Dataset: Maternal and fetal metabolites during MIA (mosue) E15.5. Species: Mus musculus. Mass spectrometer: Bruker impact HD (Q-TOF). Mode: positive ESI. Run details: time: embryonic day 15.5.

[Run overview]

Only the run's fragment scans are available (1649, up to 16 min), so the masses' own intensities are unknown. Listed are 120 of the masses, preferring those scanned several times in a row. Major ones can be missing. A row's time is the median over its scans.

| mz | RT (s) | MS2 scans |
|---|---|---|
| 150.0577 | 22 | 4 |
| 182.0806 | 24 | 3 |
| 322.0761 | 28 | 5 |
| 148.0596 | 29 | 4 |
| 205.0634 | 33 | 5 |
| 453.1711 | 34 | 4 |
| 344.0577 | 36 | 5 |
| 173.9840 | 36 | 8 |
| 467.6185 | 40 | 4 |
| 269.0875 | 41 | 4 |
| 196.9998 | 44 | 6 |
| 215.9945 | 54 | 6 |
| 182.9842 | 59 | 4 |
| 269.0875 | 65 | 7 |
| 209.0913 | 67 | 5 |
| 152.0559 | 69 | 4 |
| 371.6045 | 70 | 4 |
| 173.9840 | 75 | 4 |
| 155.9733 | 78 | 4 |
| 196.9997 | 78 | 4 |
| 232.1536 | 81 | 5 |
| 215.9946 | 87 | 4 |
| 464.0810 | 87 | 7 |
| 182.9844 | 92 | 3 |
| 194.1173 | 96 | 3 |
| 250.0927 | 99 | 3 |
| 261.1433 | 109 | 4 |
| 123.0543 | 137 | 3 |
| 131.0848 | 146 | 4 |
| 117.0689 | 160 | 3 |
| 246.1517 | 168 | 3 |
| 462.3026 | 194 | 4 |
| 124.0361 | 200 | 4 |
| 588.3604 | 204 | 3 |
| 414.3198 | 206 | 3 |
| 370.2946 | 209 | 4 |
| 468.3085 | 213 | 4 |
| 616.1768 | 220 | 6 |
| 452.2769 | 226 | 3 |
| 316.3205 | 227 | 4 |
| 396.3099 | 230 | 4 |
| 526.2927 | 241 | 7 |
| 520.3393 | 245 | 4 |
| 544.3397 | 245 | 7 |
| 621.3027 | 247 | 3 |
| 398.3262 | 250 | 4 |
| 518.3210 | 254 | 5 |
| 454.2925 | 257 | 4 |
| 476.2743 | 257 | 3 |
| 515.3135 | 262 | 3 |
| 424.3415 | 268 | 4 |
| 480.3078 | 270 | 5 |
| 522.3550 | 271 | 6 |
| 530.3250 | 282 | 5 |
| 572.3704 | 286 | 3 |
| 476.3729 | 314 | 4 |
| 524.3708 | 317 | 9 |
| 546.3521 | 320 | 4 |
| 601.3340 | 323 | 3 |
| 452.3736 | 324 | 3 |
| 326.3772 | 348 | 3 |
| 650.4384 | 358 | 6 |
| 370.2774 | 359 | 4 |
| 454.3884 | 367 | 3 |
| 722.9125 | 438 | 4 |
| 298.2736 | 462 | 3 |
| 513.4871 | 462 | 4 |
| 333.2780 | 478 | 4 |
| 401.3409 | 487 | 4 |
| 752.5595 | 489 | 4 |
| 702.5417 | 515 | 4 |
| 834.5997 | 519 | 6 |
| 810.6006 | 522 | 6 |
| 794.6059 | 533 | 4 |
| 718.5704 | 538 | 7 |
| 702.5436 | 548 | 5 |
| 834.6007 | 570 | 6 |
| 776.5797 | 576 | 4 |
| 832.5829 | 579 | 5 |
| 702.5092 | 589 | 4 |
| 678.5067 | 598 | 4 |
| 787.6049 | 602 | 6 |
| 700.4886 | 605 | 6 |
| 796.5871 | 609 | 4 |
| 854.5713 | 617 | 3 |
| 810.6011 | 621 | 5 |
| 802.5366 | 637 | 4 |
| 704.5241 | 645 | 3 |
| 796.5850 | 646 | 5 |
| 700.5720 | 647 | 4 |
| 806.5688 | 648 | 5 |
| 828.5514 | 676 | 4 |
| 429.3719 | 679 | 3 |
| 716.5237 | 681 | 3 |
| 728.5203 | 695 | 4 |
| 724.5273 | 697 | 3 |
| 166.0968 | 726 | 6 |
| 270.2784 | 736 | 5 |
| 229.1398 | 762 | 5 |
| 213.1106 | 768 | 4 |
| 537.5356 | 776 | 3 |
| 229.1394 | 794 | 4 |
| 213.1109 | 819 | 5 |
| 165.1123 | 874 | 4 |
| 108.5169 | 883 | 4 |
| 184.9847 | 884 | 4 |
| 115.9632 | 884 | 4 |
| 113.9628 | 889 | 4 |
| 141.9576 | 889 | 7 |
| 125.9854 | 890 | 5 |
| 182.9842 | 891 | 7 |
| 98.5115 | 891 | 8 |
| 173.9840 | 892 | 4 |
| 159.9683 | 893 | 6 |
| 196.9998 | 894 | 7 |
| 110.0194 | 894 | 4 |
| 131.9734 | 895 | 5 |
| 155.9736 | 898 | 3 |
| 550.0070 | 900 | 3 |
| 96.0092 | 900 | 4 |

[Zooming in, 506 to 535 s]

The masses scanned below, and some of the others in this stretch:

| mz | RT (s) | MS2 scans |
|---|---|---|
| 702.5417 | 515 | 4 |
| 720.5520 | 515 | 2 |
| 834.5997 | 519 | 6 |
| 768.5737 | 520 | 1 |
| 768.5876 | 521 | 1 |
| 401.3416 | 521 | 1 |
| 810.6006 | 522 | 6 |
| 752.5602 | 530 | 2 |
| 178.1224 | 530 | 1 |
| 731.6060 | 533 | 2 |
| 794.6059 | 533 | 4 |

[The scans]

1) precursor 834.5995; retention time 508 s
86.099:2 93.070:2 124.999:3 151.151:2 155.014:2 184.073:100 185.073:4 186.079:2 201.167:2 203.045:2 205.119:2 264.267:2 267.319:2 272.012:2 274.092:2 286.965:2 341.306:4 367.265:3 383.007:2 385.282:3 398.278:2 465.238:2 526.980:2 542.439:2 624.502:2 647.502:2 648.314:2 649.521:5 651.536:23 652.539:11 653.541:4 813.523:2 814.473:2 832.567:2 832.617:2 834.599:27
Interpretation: phosphatidylcholine; PC 40:6; C48H84NO8P; [M+H]+.
Peak formulas, by exact mass: 184.073 C5H15NO4P+ | 834.599 C48H85NO8P+ precursor

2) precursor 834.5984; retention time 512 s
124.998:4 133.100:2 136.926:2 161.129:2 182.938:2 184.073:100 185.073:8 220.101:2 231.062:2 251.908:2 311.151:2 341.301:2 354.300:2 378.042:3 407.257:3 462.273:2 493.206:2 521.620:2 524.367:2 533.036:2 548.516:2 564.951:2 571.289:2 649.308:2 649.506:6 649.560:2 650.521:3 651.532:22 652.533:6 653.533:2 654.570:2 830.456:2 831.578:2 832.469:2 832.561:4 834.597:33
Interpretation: phosphatidylcholine; PC 40:6; C48H84NO8P; [M+H]+.
Peak formulas, by exact mass: 184.073 C5H15NO4P+ | 834.597 C48H85NO8P+ precursor

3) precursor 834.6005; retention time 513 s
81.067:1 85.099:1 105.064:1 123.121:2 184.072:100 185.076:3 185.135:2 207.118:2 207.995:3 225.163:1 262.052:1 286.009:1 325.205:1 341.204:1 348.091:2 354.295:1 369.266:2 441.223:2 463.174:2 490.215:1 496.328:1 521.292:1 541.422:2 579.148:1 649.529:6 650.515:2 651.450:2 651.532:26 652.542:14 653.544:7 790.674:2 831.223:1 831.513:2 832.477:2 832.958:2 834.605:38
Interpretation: Level 3: PC 40:6 | C48H84NO8P | [M+H]+. Only the total of carbons and double bonds is known.
Peak formulas, by exact mass: 184.072 C5H15NO4P+ | 834.605 C48H85NO8P+ precursor

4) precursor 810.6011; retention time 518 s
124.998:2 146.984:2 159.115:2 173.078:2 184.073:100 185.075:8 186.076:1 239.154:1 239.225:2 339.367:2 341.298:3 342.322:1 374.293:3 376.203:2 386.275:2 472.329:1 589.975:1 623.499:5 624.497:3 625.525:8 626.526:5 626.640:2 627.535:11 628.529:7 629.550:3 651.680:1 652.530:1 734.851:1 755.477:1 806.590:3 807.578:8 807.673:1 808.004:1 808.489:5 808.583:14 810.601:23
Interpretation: PC 38:4, C46H84NO8P, [M+H]+; phosphatidylcholine by its class-specific fragments.
Peak formulas, by exact mass: 184.073 C5H15NO4P+ | 623.499 C34H72O7P+ (loss of C12H13NO) | 628.529 C40H70NO4+ (loss of C6H15O4P) | 810.601 C46H85NO8P+ precursor

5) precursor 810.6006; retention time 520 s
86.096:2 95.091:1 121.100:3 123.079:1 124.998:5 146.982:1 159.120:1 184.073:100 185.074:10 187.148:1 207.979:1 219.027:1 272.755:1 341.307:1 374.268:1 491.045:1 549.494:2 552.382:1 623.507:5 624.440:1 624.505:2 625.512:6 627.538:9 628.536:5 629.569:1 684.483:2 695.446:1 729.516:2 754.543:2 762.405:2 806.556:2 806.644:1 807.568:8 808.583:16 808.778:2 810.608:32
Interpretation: PC 38:4, C46H84NO8P, [M+H]+; phosphatidylcholine by its class-specific fragments.
Peak formulas, by exact mass: 124.998 C2H6O4P+ | 184.073 C5H15NO4P+ | 628.536 C37H75NO4P+ (loss of C9H10O4)

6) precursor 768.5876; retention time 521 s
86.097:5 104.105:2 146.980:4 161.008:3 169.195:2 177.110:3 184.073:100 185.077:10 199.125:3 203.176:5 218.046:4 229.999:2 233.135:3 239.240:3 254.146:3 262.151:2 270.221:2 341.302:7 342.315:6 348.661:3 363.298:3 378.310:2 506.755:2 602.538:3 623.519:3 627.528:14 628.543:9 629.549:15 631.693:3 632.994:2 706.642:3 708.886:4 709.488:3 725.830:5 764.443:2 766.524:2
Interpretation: Ion C44H83NO7P+, likely [M+H]+ of C44H82NO7P; structure open. Class: Glycerophospholipids.
Peak formulas, by exact mass: 184.073 C5H15NO4P+ | 341.302 C21H41O3+ | 342.315 C24H40N+ | 627.528 C41H71O4+ | 628.543 C37H75NO4P+ (loss of C7H8O3) | 629.549 C41H73O4+ (loss of C3H10NO3P)

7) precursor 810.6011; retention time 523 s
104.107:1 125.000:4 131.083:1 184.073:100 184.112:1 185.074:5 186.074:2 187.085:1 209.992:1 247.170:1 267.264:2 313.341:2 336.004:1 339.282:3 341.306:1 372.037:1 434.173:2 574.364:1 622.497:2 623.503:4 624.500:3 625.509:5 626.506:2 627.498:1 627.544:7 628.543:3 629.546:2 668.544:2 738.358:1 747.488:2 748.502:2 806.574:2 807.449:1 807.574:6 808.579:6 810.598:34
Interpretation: [M+H]+ of PC 38:4, C46H84NO8P (rule-based lipid annotation). Only the total of carbons and double bonds is known.
Peak formulas, by exact mass: 184.073 C5H15NO4P+ | 810.598 C46H85NO8P+ precursor

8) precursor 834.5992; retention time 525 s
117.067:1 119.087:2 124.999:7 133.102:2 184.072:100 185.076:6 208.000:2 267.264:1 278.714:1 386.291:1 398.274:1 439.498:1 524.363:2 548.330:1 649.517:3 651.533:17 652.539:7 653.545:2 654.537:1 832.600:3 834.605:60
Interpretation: [M+H]+ of PC 40:6, C48H84NO8P (rule-based lipid annotation). Sum composition; the individual chains are not resolved.
Peak formulas, by exact mass: 124.999 C2H6O4P+ | 184.072 C5H15NO4P+ | 651.533 C43H71O4+ (loss of C5H14NO4P)

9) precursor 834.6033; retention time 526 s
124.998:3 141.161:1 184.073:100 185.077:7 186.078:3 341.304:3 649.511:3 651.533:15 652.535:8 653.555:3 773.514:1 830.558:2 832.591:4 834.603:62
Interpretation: PC 40:6, C48H84NO8P, [M+H]+; phosphatidylcholine by its class-specific fragments.
Peak formulas, by exact mass: 184.073 C5H15NO4P+ | 834.603 C48H85NO8P+ precursor

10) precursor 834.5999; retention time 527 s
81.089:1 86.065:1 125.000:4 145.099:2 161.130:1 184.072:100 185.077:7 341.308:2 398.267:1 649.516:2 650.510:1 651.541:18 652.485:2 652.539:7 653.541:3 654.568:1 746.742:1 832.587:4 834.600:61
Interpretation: Fragments are those of a phosphatidylcholine. Mass fits PC 40:6, C48H84NO8P, as [M+H]+.
Peak formulas, by exact mass: 184.072 C5H15NO4P+ | 834.600 C48H85NO8P+ precursor

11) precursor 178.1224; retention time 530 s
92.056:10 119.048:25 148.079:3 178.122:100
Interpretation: Ion formula C11H16NO+; adduct and structure open.
Peak formulas, by exact mass: 119.048 C8H7O+ (loss of C3H9N) | 178.122 C11H16NO+ precursor

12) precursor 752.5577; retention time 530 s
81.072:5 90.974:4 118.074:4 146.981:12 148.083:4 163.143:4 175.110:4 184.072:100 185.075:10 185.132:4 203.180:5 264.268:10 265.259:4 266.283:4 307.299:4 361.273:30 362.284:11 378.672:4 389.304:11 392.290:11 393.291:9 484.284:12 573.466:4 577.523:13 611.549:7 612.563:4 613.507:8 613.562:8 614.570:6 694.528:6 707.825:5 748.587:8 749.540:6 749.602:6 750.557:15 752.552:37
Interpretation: Best ion formula, uncertain: C43H79NO7P+.
Peak formulas, by exact mass: 184.072 C5H15NO4P+ | 185.132 C14H17+ | 264.268 C18H34N+ | 361.273 C23H37O3+ | 362.284 C26H36N+ | 389.304 C25H41O3+ | 611.549 C38H76O3P+ (loss of C5H3NO4) | 752.552 C43H79NO7P+ precursor

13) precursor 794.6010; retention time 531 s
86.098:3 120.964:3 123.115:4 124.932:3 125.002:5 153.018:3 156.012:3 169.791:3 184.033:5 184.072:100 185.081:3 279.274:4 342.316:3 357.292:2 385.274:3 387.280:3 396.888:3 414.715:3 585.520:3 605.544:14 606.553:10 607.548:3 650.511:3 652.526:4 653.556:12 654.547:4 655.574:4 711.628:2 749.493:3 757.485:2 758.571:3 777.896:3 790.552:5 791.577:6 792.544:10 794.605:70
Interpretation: ether phosphatidylcholine; PC O-38:5; C46H84NO7P; [M+H]+.
Peak formulas, by exact mass: 123.115 C9H15+ | 184.072 C5H15NO4P+ | 605.544 C39H73O4+ (loss of C7H12NO3P) | 606.553 C35H77NO4P+ (loss of C11H8O3) | 794.605 C46H85NO7P+ precursor

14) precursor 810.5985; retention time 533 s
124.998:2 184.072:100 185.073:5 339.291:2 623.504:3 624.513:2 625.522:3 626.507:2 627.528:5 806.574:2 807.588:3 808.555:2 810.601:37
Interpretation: PC 38:4, C46H84NO8P, [M+H]+; phosphatidylcholine by its class-specific fragments.
Peak formulas, by exact mass: 184.072 C5H15NO4P+ | 627.528 C41H71O4+ (loss of C5H14NO4P) | 810.601 C46H85NO8P+ precursor

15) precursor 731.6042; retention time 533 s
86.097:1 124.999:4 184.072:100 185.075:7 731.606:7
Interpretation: Ion formula C41H84N2O6P+; adduct and structure open. Class: Sphingolipids.
Peak formulas, by exact mass: 124.999 C2H6O4P+ | 184.072 C5H15NO4P+ | 731.606 C41H84N2O6P+ precursor

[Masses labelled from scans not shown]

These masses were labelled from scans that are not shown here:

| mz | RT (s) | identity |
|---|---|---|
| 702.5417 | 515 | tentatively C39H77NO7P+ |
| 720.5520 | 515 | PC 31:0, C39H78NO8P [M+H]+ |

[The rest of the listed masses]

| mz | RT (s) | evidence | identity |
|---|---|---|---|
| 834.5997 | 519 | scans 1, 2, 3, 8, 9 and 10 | PC 40:6, C48H84NO8P [M+H]+ |
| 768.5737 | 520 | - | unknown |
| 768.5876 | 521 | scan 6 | probably C44H82NO7P [M+H]+ |
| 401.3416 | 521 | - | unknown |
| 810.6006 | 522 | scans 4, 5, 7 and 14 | PC 38:4, C46H84NO8P [M+H]+ |
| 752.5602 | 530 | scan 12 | tentatively C43H79NO7P+ |
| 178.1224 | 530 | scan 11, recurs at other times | C11H16NO+ (perhaps background, or a peak's tail) |
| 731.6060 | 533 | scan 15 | C41H84N2O6P+ |
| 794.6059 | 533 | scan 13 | PC O-38:5, C46H84NO7P [M+H]+ |